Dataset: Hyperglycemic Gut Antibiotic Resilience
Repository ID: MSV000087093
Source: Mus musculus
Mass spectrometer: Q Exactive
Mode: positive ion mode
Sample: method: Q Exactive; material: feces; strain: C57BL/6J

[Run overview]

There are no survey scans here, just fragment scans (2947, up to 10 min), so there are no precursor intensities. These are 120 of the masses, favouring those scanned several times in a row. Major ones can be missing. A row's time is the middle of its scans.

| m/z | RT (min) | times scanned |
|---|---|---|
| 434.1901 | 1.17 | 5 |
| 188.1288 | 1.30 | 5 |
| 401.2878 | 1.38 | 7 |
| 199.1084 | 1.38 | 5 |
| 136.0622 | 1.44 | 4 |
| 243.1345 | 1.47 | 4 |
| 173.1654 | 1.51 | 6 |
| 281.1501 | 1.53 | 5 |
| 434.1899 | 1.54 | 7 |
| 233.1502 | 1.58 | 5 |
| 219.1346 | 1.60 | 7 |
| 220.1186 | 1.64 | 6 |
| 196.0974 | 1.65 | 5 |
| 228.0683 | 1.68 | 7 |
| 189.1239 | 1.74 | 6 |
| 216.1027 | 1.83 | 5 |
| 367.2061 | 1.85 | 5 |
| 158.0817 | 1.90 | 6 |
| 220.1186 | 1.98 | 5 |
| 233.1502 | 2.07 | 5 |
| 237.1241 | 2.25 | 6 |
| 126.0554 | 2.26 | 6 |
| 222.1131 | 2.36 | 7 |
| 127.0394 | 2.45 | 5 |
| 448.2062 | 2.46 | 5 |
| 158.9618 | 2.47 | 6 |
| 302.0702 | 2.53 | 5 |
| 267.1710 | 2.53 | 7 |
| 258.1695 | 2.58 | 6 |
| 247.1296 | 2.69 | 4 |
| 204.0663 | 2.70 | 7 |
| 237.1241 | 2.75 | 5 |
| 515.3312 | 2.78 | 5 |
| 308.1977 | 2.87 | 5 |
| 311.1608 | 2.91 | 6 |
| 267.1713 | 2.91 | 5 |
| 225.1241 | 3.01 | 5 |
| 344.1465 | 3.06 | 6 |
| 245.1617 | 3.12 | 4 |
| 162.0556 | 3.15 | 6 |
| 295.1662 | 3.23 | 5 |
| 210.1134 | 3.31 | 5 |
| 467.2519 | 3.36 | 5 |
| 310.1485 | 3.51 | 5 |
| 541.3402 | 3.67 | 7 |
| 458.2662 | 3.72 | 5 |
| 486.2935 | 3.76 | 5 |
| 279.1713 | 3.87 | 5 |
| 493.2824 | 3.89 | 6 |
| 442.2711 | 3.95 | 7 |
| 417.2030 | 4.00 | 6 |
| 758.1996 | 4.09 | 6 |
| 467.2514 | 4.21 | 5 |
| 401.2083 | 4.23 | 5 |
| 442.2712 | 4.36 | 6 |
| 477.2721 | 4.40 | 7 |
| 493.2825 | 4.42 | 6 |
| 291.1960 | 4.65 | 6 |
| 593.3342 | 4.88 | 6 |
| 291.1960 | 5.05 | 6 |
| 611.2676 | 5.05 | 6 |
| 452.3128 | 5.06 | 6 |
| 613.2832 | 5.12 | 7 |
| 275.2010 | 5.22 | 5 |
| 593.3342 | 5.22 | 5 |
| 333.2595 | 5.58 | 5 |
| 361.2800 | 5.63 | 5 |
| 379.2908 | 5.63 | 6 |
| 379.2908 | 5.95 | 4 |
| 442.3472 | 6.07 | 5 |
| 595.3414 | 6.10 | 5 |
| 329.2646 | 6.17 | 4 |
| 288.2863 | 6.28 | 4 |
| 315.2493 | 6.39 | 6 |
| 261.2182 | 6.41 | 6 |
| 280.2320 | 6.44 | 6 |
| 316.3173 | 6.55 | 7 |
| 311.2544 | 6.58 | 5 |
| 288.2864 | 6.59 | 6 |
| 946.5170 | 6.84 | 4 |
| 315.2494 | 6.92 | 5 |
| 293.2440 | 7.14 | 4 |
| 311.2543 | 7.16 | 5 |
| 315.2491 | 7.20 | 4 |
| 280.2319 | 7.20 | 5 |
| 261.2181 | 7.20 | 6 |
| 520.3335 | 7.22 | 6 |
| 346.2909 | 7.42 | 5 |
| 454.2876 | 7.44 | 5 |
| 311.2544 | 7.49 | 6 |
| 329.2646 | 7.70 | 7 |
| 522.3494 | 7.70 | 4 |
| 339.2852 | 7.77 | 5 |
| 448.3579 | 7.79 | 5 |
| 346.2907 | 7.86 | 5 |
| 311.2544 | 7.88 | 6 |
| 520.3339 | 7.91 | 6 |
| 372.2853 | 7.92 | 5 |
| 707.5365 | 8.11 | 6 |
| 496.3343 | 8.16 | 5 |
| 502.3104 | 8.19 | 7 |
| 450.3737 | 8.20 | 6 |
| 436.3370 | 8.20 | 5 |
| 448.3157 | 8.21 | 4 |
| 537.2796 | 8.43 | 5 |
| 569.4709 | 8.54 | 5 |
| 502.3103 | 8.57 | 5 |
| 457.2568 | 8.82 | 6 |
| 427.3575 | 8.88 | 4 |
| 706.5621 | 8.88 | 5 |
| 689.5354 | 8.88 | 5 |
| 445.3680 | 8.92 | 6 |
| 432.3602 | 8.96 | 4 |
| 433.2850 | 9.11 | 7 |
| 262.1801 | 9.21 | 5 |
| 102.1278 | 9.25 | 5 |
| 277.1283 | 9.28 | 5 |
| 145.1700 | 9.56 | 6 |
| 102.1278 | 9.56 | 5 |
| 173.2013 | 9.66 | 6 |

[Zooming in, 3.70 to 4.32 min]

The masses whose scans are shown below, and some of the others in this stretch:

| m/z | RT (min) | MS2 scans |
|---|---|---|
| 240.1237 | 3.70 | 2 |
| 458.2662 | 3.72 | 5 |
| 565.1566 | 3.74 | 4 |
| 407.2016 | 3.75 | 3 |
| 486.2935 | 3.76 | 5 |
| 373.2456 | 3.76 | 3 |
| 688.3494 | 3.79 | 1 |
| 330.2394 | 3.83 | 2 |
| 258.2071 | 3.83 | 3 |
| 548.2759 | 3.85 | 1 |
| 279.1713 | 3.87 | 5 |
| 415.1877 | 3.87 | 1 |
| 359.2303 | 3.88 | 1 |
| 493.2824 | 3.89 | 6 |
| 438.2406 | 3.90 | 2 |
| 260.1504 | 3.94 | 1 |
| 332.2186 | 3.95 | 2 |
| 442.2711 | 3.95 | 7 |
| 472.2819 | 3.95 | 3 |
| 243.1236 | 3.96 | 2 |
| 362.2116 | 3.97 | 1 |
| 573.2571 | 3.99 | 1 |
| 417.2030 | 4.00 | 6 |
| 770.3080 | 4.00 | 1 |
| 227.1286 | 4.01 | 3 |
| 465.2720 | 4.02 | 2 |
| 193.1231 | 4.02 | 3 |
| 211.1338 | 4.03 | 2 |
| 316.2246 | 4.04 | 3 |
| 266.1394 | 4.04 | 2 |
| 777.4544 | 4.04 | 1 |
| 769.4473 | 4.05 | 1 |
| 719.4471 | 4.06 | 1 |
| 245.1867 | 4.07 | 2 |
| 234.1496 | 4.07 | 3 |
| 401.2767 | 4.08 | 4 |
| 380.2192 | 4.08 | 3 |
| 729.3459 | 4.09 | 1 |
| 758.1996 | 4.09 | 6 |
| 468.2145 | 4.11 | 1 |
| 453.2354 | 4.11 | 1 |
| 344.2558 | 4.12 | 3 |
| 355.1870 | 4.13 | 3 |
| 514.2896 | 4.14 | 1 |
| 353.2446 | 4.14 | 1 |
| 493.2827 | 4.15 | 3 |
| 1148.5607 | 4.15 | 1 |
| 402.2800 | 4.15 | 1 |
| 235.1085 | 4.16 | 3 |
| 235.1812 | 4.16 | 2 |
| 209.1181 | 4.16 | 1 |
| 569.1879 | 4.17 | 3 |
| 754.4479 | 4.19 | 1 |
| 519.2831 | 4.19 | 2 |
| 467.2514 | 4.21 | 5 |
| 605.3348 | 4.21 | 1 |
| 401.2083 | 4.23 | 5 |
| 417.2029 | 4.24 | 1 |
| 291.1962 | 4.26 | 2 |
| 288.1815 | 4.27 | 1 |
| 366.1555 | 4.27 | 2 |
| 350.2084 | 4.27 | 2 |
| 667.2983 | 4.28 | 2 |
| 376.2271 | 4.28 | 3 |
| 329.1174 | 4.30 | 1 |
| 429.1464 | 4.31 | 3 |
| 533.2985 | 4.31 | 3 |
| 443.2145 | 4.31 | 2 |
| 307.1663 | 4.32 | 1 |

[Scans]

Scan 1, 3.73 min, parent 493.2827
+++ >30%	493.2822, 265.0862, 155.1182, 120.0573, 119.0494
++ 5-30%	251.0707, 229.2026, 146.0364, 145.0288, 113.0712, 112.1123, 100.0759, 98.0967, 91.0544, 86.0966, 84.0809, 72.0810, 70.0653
Likely formula C28H36N4O4 ([M+H]+, ion C28H37N4O4+). Estimated probability 0.76.
Fragment ions:
m/z 493.2822 C28H37N4O4+ (precursor)
m/z 265.0862 C17H13O3+
m/z 251.0707 C16H11O3+
m/z 229.2026 C11H25N4O+
m/z 155.1182 C8H15N2O+
m/z 146.0364 C9H6O2+•
m/z 145.0288 C9H5O2+
m/z 120.0573 C8H8O+•
m/z 119.0494 C8H7O+
m/z 113.0712 C5H9N2O+
m/z 112.1123 C7H14N+
m/z 100.0759 C5H10NO+
m/z 98.0967 C6H12N+
m/z 91.0544 C7H7+
m/z 86.0966 C5H12N+
m/z 84.0809 C5H10N+
m/z 72.0810 C4H10N+
m/z 70.0653 C4H8N+
Possible structures for C28H36N4O4 [M+H]+ (probability):
O=C1C2c3cc(ccc3OC2c2ccc(O)cc2)C2CC(O)=NCCCN1CCCCNCCCN2 (0.24)
O=C1CC2NCCCNCCCCN(CCCN1)C(=O)C=Cc1ccc(O)c(c1)Oc1ccc2cc1 (0.20)
O=C1CC2NCCCNCCCCN(CCCN1)C(=O)C1c3c(cccc32)OC1c1ccc(O)cc1 (0.06)
O=C1CC2NCCCCNCCCN(CCCN1)C(=O)C1c3cc2ccc3OC1c1ccc(O)cc1 (0.03)
something else (0.47)

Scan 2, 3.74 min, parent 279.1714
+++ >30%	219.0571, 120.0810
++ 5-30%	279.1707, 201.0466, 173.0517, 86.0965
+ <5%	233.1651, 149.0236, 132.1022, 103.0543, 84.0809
Tentative composition C15H23N2O3+. Estimated probability 0.66.
Fragment ions:
m/z 279.1707 C15H23N2O3+ (precursor)
m/z 120.0810 C8H10N+
m/z 103.0543 C8H7+
m/z 86.0965 C5H12N+

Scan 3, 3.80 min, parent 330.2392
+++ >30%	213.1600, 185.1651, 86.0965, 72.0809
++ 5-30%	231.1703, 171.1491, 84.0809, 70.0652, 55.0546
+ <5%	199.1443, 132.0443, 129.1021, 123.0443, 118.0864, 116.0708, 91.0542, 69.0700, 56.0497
[M+H]+ of C16H31N3O4; a weak lead is Val-Val-Ile, CCC(C)C(NC(=O)C(NC(=O)C(N)C(C)C)C(C)C)C(=O)O or something close to it. Estimated probability 0.52. Class: Polypeptides.
Fragment ions:
m/z 231.1703 C11H23N2O3+ (loss of C5H9NO)
m/z 213.1600 C11H21N2O2+
m/z 199.1443 C10H19N2O2+
m/z 185.1651 C10H21N2O+
m/z 171.1491 C9H19N2O+
m/z 123.0443 C7H7O2+
m/z 116.0708 C5H10NO2+
m/z 86.0965 C5H12N+
m/z 84.0809 C5H10N+
m/z 72.0809 C4H10N+
m/z 70.0652 C4H8N+
m/z 69.0700 C5H9+
m/z 55.0546 C4H7+
Possible structures for C16H31N3O4 [M+H]+ (probability):
Val-Val-Ile, CCC(C)C(NC(=O)C(NC(=O)C(N)C(C)C)C(C)C)C(=O)O (0.21)
Val-Ile-Val, CCC(C)C(NC(=O)C(N)C(C)C)C(=O)NC(C(=O)O)C(C)C (0.13)
something else (0.66)

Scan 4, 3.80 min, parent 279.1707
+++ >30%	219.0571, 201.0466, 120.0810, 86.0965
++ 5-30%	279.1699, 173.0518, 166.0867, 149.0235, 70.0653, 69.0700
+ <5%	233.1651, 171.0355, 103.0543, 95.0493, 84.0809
Tentative composition C15H23N2O3+. Estimated probability 0.66.
Fragment ions:
m/z 279.1699 C15H23N2O3+ (precursor)
m/z 233.1651 C14H21N2O+ (loss of CH2O2)
m/z 166.0867 C9H12NO2+
m/z 149.0235 C8H5O3+
m/z 120.0810 C8H10N+
m/z 86.0965 C5H12N+
m/z 70.0653 C4H8N+
m/z 69.0700 C5H9+

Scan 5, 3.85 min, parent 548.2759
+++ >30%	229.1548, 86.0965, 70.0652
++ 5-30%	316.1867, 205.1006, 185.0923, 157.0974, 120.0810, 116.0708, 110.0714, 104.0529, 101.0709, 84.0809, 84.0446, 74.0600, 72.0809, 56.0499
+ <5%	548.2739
Tentative composition C23H42N5O8S+. Estimated probability 0.53.
Fragment ions:
m/z 548.2739 C23H42N5O8S+ (precursor)
m/z 316.1867 C14H26N3O5+
m/z 229.1548 C11H21N2O3+
m/z 185.0923 C8H13N2O3+
m/z 157.0974 C7H13N2O2+
m/z 120.0810 C8H10N+
m/z 116.0708 C5H10NO2+
m/z 110.0714 C5H8N3+
m/z 104.0529 C4H10NS+
m/z 101.0709 C4H9N2O+
m/z 86.0965 C5H12N+
m/z 84.0809 C5H10N+
m/z 84.0446 C4H6NO+
m/z 74.0600 C3H8NO+
m/z 72.0809 C4H10N+
m/z 70.0652 C4H8N+
m/z 56.0499 C3H6N+

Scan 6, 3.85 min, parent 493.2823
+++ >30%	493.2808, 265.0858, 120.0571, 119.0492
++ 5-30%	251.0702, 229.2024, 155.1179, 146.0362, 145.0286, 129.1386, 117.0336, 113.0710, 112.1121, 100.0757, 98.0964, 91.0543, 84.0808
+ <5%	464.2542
Likely formula C28H36N4O4 ([M+H]+, ion C28H37N4O4+). Estimated probability 0.77.
Fragment ions:
m/z 493.2808 C28H37N4O4+ (precursor)
m/z 464.2542 C27H34N3O4+ (loss of CH3N)
m/z 265.0858 C17H13O3+
m/z 251.0702 C16H11O3+
m/z 229.2024 C11H25N4O+
m/z 155.1179 C8H15N2O+
m/z 146.0362 C9H6O2+•
m/z 145.0286 C9H5O2+
m/z 129.1386 C7H17N2+
m/z 120.0571 C8H8O+•
m/z 119.0492 C8H7O+
m/z 117.0336 C8H5O+
m/z 113.0710 C5H9N2O+
m/z 112.1121 C7H14N+
m/z 100.0757 C5H10NO+
m/z 98.0964 C6H12N+
m/z 91.0543 C7H7+
m/z 84.0808 C5H10N+
Possible structures for C28H36N4O4 [M+H]+ (probability):
O=C1C2c3cc(ccc3OC2c2ccc(O)cc2)C2CC(O)=NCCCN1CCCCNCCCN2 (0.24)
O=C1CC2NCCCNCCCCN(CCCN1)C(=O)C=Cc1ccc(O)c(c1)Oc1ccc2cc1 (0.20)
O=C1CC2NCCCNCCCCN(CCCN1)C(=O)C1c3c(cccc32)OC1c1ccc(O)cc1 (0.06)
O=C1CC2NCCCCNCCCN(CCCN1)C(=O)C1c3cc2ccc3OC1c1ccc(O)cc1 (0.03)
something else (0.47)

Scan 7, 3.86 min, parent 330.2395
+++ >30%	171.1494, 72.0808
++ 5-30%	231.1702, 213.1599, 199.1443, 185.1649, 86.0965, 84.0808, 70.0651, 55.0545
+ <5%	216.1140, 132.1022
Likely formula C16H31N3O4 ([M+H]+, ion C16H32N3O4+). Estimated probability 0.99.
Fragment ions:
m/z 231.1702 C11H23N2O3+ (loss of C5H9NO)
m/z 213.1599 C11H21N2O2+
m/z 199.1443 C10H19N2O2+
m/z 185.1649 C10H21N2O+
m/z 171.1494 C9H19N2O+
m/z 86.0965 C5H12N+
m/z 84.0808 C5H10N+
m/z 72.0808 C4H10N+
m/z 70.0651 C4H8N+
m/z 55.0545 C4H7+
Possible structures for C16H31N3O4 [M+H]+ (probability):
Val-Val-Leu, CC(C)CC(NC(=O)C(NC(=O)C(N)C(C)C)C(C)C)C(=O)O (0.29)
Val-Val-Ile, CCC(C)C(NC(=O)C(NC(=O)C(N)C(C)C)C(C)C)C(=O)O (0.18)
something else (0.53)

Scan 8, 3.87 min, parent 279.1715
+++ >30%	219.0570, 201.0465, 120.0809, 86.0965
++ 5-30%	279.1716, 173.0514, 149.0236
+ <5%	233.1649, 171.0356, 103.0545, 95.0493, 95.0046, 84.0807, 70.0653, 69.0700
Tentative composition C15H23N2O3+.

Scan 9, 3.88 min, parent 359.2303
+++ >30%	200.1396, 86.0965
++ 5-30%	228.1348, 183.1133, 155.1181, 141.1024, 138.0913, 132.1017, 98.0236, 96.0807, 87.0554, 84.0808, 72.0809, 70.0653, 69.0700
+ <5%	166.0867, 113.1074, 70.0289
Likely formula C16H30N4O5 ([M+H]+, ion C16H31N4O5+). Estimated probability 0.99. Class: Polypeptides.
Fragment ions:
m/z 228.1348 C10H18N3O3+
m/z 200.1396 C9H18N3O2+
m/z 183.1133 C9H15N2O2+
m/z 166.0867 C9H12NO2+
m/z 155.1181 C8H15N2O+
m/z 141.1024 C7H13N2O+
m/z 138.0913 C8H12NO+
m/z 132.1017 C6H14NO2+
m/z 113.1074 C6H13N2+
m/z 98.0236 C4H4NO2+
m/z 96.0807 C6H10N+
m/z 87.0554 C3H7N2O+
m/z 86.0965 C5H12N+
m/z 84.0808 C5H10N+
m/z 72.0809 C4H10N+
m/z 70.0653 C4H8N+
m/z 69.0700 C5H9+
Possible structures for C16H30N4O5 [M+H]+ (probability):
Asn-Ile-Ile, CCC(C)C(NC(=O)C(NC(=O)C(N)CC(N)=O)C(C)CC)C(=O)O (0.10)
Asn-Ile-Leu, CCC(C)C(NC(=O)C(N)CC(N)=O)C(=O)NC(CC(C)C)C(=O)O (0.04)
Asn-Leu-Ile, CCC(C)C(NC(=O)C(CC(C)C)NC(=O)C(N)CC(N)=O)C(=O)O (0.04)
something else (0.82)

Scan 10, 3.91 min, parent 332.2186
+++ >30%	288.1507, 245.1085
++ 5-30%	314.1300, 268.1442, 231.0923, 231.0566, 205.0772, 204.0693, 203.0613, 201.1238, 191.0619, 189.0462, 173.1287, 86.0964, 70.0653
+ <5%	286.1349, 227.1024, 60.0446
Tentative composition C15H30N3O5+. Another ion of the same compound would help confirm this. Some main peaks are unassigned, so the spectrum may be mixed.

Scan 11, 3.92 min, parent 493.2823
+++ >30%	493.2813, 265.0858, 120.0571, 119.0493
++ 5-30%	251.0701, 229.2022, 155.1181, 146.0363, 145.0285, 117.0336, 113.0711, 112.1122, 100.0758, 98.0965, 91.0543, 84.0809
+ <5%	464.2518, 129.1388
Likely formula C28H36N4O4 ([M+H]+, ion C28H37N4O4+). Estimated probability 0.77.
Fragment ions:
m/z 493.2813 C28H37N4O4+ (precursor)
m/z 265.0858 C17H13O3+
m/z 251.0701 C16H11O3+
m/z 229.2022 C11H25N4O+
m/z 155.1181 C8H15N2O+
m/z 146.0363 C9H6O2+•
m/z 145.0285 C9H5O2+
m/z 129.1388 C7H17N2+
m/z 120.0571 C8H8O+•
m/z 119.0493 C8H7O+
m/z 117.0336 C8H5O+
m/z 113.0711 C5H9N2O+
m/z 112.1122 C7H14N+
m/z 100.0758 C5H10NO+
m/z 98.0965 C6H12N+
m/z 91.0543 C7H7+
m/z 84.0809 C5H10N+
Possible structures for C28H36N4O4 [M+H]+ (probability):
O=C1C2c3cc(ccc3OC2c2ccc(O)cc2)C2CC(O)=NCCCN1CCCCNCCCN2 (0.24)
O=C1CC2NCCCNCCCCN(CCCN1)C(=O)C=Cc1ccc(O)c(c1)Oc1ccc2cc1 (0.20)
O=C1CC2NCCCNCCCCN(CCCN1)C(=O)C1c3c(cccc32)OC1c1ccc(O)cc1 (0.06)
O=C1CC2NCCCCNCCCN(CCCN1)C(=O)C1c3cc2ccc3OC1c1ccc(O)cc1 (0.03)
something else (0.47)

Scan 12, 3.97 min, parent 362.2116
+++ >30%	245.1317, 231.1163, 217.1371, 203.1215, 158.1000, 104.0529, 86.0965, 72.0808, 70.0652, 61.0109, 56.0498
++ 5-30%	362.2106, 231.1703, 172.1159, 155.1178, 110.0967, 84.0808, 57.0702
Tentative composition C16H32N3O4S+. Estimated probability 0.82.
Fragment ions:
m/z 362.2106 C16H32N3O4S+ (precursor)
m/z 245.1317 C11H21N2O2S+
m/z 231.1703 C11H23N2O3+
m/z 231.1163 C10H19N2O2S+
m/z 217.1371 C10H21N2OS+
m/z 203.1215 C9H19N2OS+
m/z 172.1159 C9H18NS+
m/z 158.1000 C8H16NS+
m/z 155.1178 C8H15N2O+
m/z 110.0967 C7H12N+
m/z 104.0529 C4H10NS+
m/z 86.0965 C5H12N+
m/z 84.0808 C5H10N+
m/z 72.0808 C4H10N+
m/z 70.0652 C4H8N+
m/z 61.0109 C2H5S+
m/z 57.0702 C4H9+
m/z 56.0498 C3H6N+

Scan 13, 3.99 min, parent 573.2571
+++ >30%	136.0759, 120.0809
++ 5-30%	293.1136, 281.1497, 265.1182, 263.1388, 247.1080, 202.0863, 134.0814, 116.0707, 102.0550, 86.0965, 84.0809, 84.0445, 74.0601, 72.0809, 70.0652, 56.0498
Tentative composition C28H37N4O9+. Estimated probability 0.80.
Fragment ions:
m/z 293.1136 C14H17N2O5+
m/z 281.1497 C14H21N2O4+
m/z 265.1182 C13H17N2O4+
m/z 263.1388 C14H19N2O3+
m/z 247.1080 C13H15N2O3+
m/z 202.0863 C12H12NO2+
m/z 136.0759 C8H10NO+
m/z 134.0814 C5H12NO3+
m/z 120.0809 C8H10N+
m/z 116.0707 C5H10NO2+
m/z 102.0550 C4H8NO2+
m/z 86.0965 C5H12N+
m/z 84.0809 C5H10N+
m/z 84.0445 C4H6NO+
m/z 74.0601 C3H8NO+
m/z 72.0809 C4H10N+
m/z 70.0652 C4H8N+
m/z 56.0498 C3H6N+

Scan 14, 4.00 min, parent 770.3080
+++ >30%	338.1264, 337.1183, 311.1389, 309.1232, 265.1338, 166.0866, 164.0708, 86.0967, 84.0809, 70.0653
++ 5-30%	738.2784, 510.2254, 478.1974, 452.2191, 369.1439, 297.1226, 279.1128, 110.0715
Tentative composition C37H48N5O11S+. Estimated probability 0.59.
Fragment ions:
m/z 738.2784 C36H44N5O10S+ (loss of CH4O)
m/z 166.0866 C9H12NO2+
m/z 164.0708 C9H10NO2+
m/z 110.0715 C5H8N3+
m/z 86.0967 C5H12N+
m/z 84.0809 C5H10N+
m/z 70.0653 C4H8N+

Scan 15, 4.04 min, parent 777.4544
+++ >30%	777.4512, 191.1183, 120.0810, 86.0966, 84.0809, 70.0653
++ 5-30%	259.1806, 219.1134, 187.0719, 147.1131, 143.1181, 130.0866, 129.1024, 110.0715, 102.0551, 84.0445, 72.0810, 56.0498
Low-mass fragments fit 147.1131 C6H15N2O2+, 143.1181 C7H15N2O+, 130.0866 C6H12NO2+, 129.1024 C6H13N2O+, 120.0810 C8H10N+, 110.0715 C5H8N3+, 102.0551 C4H8NO2+, 86.0966 C5H12N+, 84.0809 C5H10N+, 84.0445 C4H6NO+, 72.0810 C4H10N+, 70.0653 C4H8N+, 56.0498 C3H6N+. Commonly read as 120.0810 (phenylalanine immonium), 86.0966 (leucine or isoleucine immonium), 84.0809 (lysine or pipecolate immonium), though other structures fit.

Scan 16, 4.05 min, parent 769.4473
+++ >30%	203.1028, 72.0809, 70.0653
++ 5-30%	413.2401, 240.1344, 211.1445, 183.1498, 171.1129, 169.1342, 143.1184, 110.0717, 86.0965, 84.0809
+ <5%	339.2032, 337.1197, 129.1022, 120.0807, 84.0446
Likely formula C35H60N8O11 ([M+H]+, ion C35H61N8O11+). Estimated probability 0.90. Class: Polypeptides.
Fragment ions:
m/z 240.1344 C11H18N3O3+
m/z 211.1445 C11H19N2O2+
m/z 203.1028 C8H15N2O4+
m/z 183.1498 C10H19N2O+
m/z 171.1129 C8H15N2O2+
m/z 169.1342 C9H17N2O+
m/z 143.1184 C7H15N2O+
m/z 129.1022 C6H13N2O+
m/z 120.0807 C8H10N+
m/z 110.0717 C5H8N3+
m/z 86.0965 C5H12N+
m/z 84.0809 C5H10N+
m/z 84.0446 C4H6NO+
m/z 72.0809 C4H10N+
m/z 70.0653 C4H8N+

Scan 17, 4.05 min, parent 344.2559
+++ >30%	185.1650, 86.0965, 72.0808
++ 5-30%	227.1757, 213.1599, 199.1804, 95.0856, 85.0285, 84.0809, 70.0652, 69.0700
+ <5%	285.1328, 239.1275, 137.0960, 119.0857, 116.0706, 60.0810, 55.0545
Likely formula C17H33N3O4 ([M+H]+, ion C17H34N3O4+). Estimated probability 0.96. Class: Polypeptides.
Fragment ions:
m/z 227.1757 C12H23N2O2+
m/z 213.1599 C11H21N2O2+
m/z 199.1804 C11H23N2O+
m/z 185.1650 C10H21N2O+
m/z 95.0856 C7H11+
m/z 86.0965 C5H12N+
m/z 85.0285 C4H5O2+
m/z 84.0809 C5H10N+
m/z 72.0808 C4H10N+
m/z 70.0652 C4H8N+
m/z 69.0700 C5H9+
Possible structures for C17H33N3O4 [M+H]+ (probability):
Val-Ile-Ile, CCC(C)C(NC(=O)C(NC(=O)C(N)C(C)C)C(C)CC)C(=O)O (0.06)
Val-Ile-Leu, CCC(C)C(NC(=O)C(N)C(C)C)C(=O)NC(CC(C)C)C(=O)O (0.04)
Val-Leu-Ile, CCC(C)C(NC(=O)C(CC(C)C)NC(=O)C(N)C(C)C)C(=O)O (0.03)
something else (0.87)

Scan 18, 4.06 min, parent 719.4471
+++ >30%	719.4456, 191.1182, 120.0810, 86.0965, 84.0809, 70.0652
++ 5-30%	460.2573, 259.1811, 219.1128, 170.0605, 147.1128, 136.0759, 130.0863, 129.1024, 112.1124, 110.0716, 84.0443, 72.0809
Likely formula C35H58N8O8 ([M+H]+, ion C35H59N8O8+). Estimated probability 0.82. Class: Polypeptides.
Fragment ions:
m/z 719.4456 C35H59N8O8+ (precursor)
m/z 259.1811 C16H23N2O+
m/z 219.1128 C12H15N2O2+
m/z 191.1182 C11H15N2O+
m/z 170.0605 C11H8NO+
m/z 147.1128 C6H15N2O2+
m/z 136.0759 C8H10NO+
m/z 130.0863 C6H12NO2+
m/z 129.1024 C6H13N2O+
m/z 120.0810 C8H10N+
m/z 112.1124 C7H14N+
m/z 110.0716 C5H8N3+
m/z 86.0965 C5H12N+
m/z 84.0809 C5H10N+
m/z 84.0443 C4H6NO+
m/z 72.0809 C4H10N+
m/z 70.0652 C4H8N+

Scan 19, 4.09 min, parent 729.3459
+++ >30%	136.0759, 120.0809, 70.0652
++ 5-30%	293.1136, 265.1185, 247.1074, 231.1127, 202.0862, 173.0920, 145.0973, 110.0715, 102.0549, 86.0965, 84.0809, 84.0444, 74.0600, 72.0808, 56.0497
Candidate ion formulas, none certain: C34H53N2O15+, score 0.21. Low-mass fragments fit 173.0920 C7H13N2O3+, 145.0973 C6H13N2O2+, 136.0759 C8H10NO+, 120.0809 C8H10N+, 102.0549 C4H8NO2+, 86.0965 C5H12N+, 84.0809 C5H10N+, 84.0444 C4H6NO+, 74.0600 C3H8NO+, 72.0808 C4H10N+, 70.0652 C4H8N+, 56.0497 C3H6N+. Commonly read as 136.0759 (tyrosine immonium), 120.0809 (phenylalanine immonium), 86.0965 (leucine or isoleucine immonium), though other structures fit.

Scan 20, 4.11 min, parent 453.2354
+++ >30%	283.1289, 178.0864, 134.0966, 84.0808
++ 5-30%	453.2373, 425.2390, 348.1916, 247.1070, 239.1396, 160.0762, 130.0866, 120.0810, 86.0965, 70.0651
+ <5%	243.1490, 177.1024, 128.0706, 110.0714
Tentative composition C21H33N4O7+. Estimated probability 0.63.
Fragment ions:
m/z 453.2373 C21H33N4O7+ (precursor)
m/z 425.2390 C20H33N4O6+ (loss of CO)
m/z 348.1916 C18H26N3O4+
m/z 283.1289 C13H19N2O5+
m/z 247.1070 C13H15N2O3+
m/z 239.1396 C12H19N2O3+
m/z 178.0864 C10H12NO2+
m/z 177.1024 C10H13N2O+
m/z 160.0762 C10H10NO+
m/z 134.0966 C9H12N+
m/z 130.0866 C6H12NO2+
m/z 120.0810 C8H10N+
m/z 110.0714 C5H8N3+
m/z 86.0965 C5H12N+
m/z 84.0808 C5H10N+
m/z 70.0651 C4H8N+

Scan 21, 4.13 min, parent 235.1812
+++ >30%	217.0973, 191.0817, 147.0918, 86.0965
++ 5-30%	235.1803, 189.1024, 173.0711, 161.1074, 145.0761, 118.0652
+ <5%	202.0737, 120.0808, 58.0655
Likely formula C14H22N2O ([M+H]+, ion C14H23N2O+).

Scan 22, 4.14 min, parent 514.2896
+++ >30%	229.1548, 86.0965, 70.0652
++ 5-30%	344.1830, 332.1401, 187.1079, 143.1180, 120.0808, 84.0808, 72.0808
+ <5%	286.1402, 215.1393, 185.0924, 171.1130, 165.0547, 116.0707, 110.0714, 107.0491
Tentative composition C23H40N5O8+. Estimated probability 0.69.
Fragment ions:
m/z 344.1830 C15H26N3O6+
m/z 229.1548 C11H21N2O3+
m/z 187.1079 C8H15N2O3+
m/z 171.1130 C8H15N2O2+
m/z 143.1180 C7H15N2O+
m/z 120.0808 C8H10N+
m/z 110.0714 C5H8N3+
m/z 86.0965 C5H12N+
m/z 84.0808 C5H10N+
m/z 72.0808 C4H10N+
m/z 70.0652 C4H8N+

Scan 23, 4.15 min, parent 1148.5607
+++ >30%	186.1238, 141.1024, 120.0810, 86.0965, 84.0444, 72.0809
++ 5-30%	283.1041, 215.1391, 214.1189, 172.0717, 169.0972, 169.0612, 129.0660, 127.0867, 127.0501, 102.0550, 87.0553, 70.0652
Low-mass fragments fit 172.0717 C6H10N3O3+, 169.0612 C7H9N2O3+, 141.1024 C7H13N2O+, 129.0660 C5H9N2O2+, 127.0867 C6H11N2O+, 127.0501 C5H7N2O2+, 120.0810 C8H10N+, 102.0550 C4H8NO2+, 87.0553 C3H7N2O+, 86.0965 C5H12N+, 84.0444 C4H6NO+, 72.0809 C4H10N+, 70.0652 C4H8N+. Commonly read as 120.0810 (phenylalanine immonium), 86.0965 (leucine or isoleucine immonium), 84.0444 (glutamate or glutamine fragment), though other structures fit.

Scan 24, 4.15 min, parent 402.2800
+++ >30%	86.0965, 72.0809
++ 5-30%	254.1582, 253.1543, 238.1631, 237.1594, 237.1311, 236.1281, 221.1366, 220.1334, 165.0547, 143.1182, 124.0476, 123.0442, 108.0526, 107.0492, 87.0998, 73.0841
Likely formula C19H36N4O5 ([M+H]+, ion C19H37N4O5+). The selected precursor is its M+1 isotope peak. Estimated probability 0.79.

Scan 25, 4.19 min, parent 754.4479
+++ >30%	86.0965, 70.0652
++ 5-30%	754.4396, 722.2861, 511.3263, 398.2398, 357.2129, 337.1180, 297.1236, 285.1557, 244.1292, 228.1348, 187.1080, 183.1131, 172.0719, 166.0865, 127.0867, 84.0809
Low-mass fragments fit 127.0867 C6H11N2O+, 86.0965 C5H12N+, 84.0809 C5H10N+, 70.0652 C4H8N+. Commonly read as 86.0965 (leucine or isoleucine immonium), 70.0652 (proline immonium), though other structures fit.

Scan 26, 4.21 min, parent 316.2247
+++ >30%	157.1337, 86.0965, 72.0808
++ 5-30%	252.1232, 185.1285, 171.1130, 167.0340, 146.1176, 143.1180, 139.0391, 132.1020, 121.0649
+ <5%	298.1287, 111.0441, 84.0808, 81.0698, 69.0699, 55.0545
Likely formula C15H29N3O4 ([M+H]+, ion C15H30N3O4+). Estimated probability 0.92.
Fragment ions:
m/z 185.1285 C9H17N2O2+
m/z 171.1130 C8H15N2O2+
m/z 167.0340 C8H7O4+
m/z 157.1337 C8H17N2O+
m/z 146.1176 C7H16NO2+
m/z 143.1180 C7H15N2O+
m/z 139.0391 C7H7O3+
m/z 132.1020 C6H14NO2+
m/z 121.0649 C8H9O+
m/z 111.0441 C6H7O2+
m/z 86.0965 C5H12N+
m/z 84.0808 C5H10N+
m/z 72.0808 C4H10N+
m/z 55.0545 C4H7+

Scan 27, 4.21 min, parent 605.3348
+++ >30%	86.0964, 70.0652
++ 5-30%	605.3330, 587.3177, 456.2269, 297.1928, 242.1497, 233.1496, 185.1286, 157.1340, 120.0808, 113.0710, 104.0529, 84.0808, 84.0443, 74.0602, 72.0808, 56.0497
Low-mass fragments fit 157.1340 C8H17N2O+, 120.0808 C8H10N+, 113.0710 C5H9N2O+, 86.0964 C5H12N+, 84.0808 C5H10N+, 84.0443 C4H6NO+, 74.0602 C3H8NO+, 72.0808 C4H10N+, 70.0652 C4H8N+, 56.0497 C3H6N+. Commonly read as 86.0964 (leucine or isoleucine immonium), 84.0808 (lysine or pipecolate immonium), 70.0652 (proline immonium), though other structures fit.

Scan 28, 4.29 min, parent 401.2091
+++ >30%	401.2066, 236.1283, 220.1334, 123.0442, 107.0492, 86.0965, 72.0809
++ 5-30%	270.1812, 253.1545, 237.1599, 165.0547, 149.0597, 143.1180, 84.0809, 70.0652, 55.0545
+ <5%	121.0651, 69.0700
Likely formula C22H28N2O5 ([M+H]+, ion C22H29N2O5+). Estimated probability 0.97. Class: Phenols.
Fragment ions:
m/z 401.2066 C22H29N2O5+ (precursor)
m/z 253.1545 C13H21N2O3+
m/z 237.1599 C13H21N2O2+
m/z 236.1283 C13H18NO3+
m/z 220.1334 C13H18NO2+
m/z 165.0547 C9H9O3+
m/z 149.0597 C9H9O2+
m/z 143.1180 C7H15N2O+
m/z 123.0442 C7H7O2+
m/z 121.0651 C8H9O+
m/z 107.0492 C7H7O+
m/z 86.0965 C5H12N+
m/z 84.0809 C5H10N+
m/z 72.0809 C4H10N+
m/z 70.0652 C4H8N+
m/z 69.0700 C5H9+
m/z 55.0545 C4H7+
Possible structures for C22H28N2O5 [M+H]+ (probability):
O=C(CCc1ccc(O)cc1)NCCCCNC(=O)CCc1ccc(O)c(O)c1 (in silico) (0.21)
something else (0.79)

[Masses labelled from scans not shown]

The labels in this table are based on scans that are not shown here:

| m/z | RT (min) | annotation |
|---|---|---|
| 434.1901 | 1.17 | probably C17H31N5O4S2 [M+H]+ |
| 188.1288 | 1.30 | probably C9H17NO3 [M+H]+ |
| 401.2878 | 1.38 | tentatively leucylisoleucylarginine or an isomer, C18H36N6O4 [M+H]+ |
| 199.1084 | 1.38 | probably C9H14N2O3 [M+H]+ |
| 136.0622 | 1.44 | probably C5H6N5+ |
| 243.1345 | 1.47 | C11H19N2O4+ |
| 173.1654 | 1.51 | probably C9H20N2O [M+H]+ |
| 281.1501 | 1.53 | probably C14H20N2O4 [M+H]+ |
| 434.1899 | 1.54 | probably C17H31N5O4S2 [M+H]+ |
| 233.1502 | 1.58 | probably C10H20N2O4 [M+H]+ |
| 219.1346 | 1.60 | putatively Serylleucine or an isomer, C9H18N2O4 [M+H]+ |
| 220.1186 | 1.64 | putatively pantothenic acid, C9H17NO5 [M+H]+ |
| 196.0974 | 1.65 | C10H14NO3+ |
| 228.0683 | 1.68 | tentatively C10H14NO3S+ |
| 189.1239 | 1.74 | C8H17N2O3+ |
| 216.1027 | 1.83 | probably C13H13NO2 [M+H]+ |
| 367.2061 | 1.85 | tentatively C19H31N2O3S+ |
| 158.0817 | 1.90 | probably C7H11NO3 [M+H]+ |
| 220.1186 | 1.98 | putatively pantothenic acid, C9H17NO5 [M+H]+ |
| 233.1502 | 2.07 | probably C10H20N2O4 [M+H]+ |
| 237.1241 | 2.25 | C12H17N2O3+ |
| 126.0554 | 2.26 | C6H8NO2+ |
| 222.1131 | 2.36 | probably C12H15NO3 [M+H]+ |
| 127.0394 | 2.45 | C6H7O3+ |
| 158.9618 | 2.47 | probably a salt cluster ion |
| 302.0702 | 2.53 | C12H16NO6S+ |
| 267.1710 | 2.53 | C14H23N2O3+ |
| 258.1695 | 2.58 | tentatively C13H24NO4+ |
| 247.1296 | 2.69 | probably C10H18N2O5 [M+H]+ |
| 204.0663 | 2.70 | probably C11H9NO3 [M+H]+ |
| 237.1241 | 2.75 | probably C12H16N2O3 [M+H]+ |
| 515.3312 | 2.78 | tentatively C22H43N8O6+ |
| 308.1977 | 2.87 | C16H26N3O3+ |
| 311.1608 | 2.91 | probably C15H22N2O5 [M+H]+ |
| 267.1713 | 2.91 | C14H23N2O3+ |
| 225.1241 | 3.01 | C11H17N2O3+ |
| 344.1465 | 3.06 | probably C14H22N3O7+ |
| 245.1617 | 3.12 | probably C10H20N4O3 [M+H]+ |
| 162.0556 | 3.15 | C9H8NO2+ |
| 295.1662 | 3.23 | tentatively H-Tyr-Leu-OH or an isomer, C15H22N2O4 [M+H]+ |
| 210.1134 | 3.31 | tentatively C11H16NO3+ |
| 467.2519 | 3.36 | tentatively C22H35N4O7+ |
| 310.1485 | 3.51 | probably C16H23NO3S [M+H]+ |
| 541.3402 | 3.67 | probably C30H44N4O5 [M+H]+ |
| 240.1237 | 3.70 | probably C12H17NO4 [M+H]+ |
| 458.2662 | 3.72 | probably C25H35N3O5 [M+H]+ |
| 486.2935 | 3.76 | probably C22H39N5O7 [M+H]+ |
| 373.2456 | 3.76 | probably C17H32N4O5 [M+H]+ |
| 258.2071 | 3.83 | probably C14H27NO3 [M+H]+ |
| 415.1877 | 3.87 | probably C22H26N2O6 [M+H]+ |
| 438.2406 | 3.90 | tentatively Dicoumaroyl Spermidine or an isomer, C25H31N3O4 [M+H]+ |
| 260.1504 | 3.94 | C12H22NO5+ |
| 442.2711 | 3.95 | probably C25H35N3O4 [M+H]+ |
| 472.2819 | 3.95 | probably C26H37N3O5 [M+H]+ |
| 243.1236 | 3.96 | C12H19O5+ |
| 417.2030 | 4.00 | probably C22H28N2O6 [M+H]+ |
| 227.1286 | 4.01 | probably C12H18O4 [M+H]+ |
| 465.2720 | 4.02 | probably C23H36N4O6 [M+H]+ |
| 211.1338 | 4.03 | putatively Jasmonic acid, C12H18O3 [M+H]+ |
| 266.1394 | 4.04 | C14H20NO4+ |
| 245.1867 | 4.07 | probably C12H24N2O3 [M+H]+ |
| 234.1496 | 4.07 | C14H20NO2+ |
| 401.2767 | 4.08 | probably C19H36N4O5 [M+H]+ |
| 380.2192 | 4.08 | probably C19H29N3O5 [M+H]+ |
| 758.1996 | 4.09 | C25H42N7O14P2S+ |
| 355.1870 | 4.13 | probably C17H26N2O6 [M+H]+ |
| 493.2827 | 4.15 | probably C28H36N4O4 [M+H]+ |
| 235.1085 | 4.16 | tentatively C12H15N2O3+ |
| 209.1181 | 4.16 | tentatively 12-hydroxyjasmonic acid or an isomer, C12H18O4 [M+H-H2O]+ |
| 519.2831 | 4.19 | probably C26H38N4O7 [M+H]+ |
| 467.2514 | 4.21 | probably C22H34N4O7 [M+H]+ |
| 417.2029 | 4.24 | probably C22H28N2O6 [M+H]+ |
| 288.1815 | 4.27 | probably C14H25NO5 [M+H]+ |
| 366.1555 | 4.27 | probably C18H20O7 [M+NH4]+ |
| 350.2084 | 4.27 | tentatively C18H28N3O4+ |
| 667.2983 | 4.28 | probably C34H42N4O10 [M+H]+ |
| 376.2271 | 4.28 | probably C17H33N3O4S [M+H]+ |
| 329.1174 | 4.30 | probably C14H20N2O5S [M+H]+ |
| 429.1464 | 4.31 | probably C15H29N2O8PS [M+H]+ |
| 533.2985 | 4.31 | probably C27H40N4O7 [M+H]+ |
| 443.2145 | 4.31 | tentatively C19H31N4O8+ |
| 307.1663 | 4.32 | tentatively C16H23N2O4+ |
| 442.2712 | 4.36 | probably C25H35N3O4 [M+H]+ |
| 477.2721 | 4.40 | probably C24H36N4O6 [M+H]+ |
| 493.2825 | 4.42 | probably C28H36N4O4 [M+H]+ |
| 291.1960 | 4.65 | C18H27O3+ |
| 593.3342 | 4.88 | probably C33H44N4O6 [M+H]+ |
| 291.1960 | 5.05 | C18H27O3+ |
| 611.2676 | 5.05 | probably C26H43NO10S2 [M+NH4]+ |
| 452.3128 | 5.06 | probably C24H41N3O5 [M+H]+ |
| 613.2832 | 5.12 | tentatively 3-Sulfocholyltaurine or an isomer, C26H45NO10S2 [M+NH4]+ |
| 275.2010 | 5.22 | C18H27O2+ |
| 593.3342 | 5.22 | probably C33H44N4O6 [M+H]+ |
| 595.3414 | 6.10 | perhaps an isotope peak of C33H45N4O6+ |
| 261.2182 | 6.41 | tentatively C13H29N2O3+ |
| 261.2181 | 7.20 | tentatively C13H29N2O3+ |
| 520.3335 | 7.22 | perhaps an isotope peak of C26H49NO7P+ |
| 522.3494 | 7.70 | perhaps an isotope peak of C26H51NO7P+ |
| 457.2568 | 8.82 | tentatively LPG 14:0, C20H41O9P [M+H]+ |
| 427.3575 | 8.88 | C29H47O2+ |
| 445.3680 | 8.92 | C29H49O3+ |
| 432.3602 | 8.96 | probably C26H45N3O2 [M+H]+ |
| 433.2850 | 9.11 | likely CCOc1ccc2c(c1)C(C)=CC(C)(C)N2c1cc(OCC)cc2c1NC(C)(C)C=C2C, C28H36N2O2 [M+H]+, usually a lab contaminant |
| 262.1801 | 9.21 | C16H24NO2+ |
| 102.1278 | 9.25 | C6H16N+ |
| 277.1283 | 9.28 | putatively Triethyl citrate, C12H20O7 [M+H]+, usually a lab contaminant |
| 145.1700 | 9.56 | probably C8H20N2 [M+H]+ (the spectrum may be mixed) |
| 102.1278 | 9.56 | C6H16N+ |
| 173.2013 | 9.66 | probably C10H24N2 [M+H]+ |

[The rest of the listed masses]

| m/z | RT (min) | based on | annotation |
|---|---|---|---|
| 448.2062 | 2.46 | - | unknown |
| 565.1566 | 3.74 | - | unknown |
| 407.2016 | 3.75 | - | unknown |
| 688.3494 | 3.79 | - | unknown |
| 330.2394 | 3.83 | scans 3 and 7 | tentatively Val-Val-Ile or an isomer, C16H31N3O4 [M+H]+ |
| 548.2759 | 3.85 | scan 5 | tentatively C23H42N5O8S+ |
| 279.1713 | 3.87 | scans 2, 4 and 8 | tentatively C15H23N2O3+ |
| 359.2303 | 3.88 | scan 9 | probably C16H30N4O5 [M+H]+ |
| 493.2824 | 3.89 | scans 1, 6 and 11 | probably C28H36N4O4 [M+H]+ |
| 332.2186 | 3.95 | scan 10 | tentatively C15H30N3O5+ (the spectrum may be mixed) |
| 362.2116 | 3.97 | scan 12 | tentatively C16H32N3O4S+ |
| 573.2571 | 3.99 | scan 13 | tentatively C28H37N4O9+ |
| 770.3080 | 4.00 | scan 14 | tentatively C37H48N5O11S+ |
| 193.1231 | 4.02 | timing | probably [M+H-H2O]+ of the molecule that gives 211.1338 (putatively Jasmonic acid) |
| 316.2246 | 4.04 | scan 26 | probably C15H29N3O4 [M+H]+ |
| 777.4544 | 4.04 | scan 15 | unknown |
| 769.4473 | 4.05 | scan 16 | probably C35H60N8O11 [M+H]+ |
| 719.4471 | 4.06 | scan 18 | probably C35H58N8O8 [M+H]+ |
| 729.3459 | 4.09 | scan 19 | unknown |
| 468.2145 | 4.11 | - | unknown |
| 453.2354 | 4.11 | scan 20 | tentatively C21H33N4O7+ |
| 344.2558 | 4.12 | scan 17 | probably C17H33N3O4 [M+H]+ |
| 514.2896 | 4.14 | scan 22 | tentatively C23H40N5O8+ |
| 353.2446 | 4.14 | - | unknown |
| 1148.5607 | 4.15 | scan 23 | unknown |
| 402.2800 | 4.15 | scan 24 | perhaps an isotope peak of C19H37N4O5+ |
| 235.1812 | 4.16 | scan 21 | probably C14H22N2O [M+H]+ |
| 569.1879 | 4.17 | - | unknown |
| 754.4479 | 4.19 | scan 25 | unknown |
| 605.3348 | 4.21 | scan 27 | unknown |
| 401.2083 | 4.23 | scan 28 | probably C22H28N2O5 [M+H]+ |
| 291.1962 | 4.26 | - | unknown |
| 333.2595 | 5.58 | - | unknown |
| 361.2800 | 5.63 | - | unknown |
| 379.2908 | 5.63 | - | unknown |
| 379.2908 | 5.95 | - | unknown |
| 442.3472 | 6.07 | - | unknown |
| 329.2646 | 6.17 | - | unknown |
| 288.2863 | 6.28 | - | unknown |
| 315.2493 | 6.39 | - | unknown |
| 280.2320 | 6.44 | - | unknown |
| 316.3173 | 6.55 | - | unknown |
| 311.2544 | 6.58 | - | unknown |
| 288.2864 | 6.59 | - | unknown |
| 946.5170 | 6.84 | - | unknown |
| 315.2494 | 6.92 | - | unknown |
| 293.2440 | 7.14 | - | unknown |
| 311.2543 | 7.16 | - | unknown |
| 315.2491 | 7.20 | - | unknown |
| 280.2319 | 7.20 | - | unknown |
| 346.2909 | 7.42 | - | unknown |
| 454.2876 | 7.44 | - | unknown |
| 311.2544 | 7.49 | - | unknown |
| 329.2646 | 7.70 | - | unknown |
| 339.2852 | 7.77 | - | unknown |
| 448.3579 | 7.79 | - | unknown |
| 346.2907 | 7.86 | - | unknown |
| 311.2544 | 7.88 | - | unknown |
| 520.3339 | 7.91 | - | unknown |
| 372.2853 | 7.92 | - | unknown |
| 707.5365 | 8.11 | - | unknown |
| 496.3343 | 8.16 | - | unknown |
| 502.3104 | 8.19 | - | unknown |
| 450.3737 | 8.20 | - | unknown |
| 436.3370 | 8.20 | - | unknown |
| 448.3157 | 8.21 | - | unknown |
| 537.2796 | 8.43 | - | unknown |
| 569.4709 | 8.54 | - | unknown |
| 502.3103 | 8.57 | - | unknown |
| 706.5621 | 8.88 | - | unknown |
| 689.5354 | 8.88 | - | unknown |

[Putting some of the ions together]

- At 4.03 min, 2 masses probably come from one molecule, putatively Jasmonic acid (C12H18O3): 211.1338 [M+H]+ and 193.1231 [M+H-H2O]+.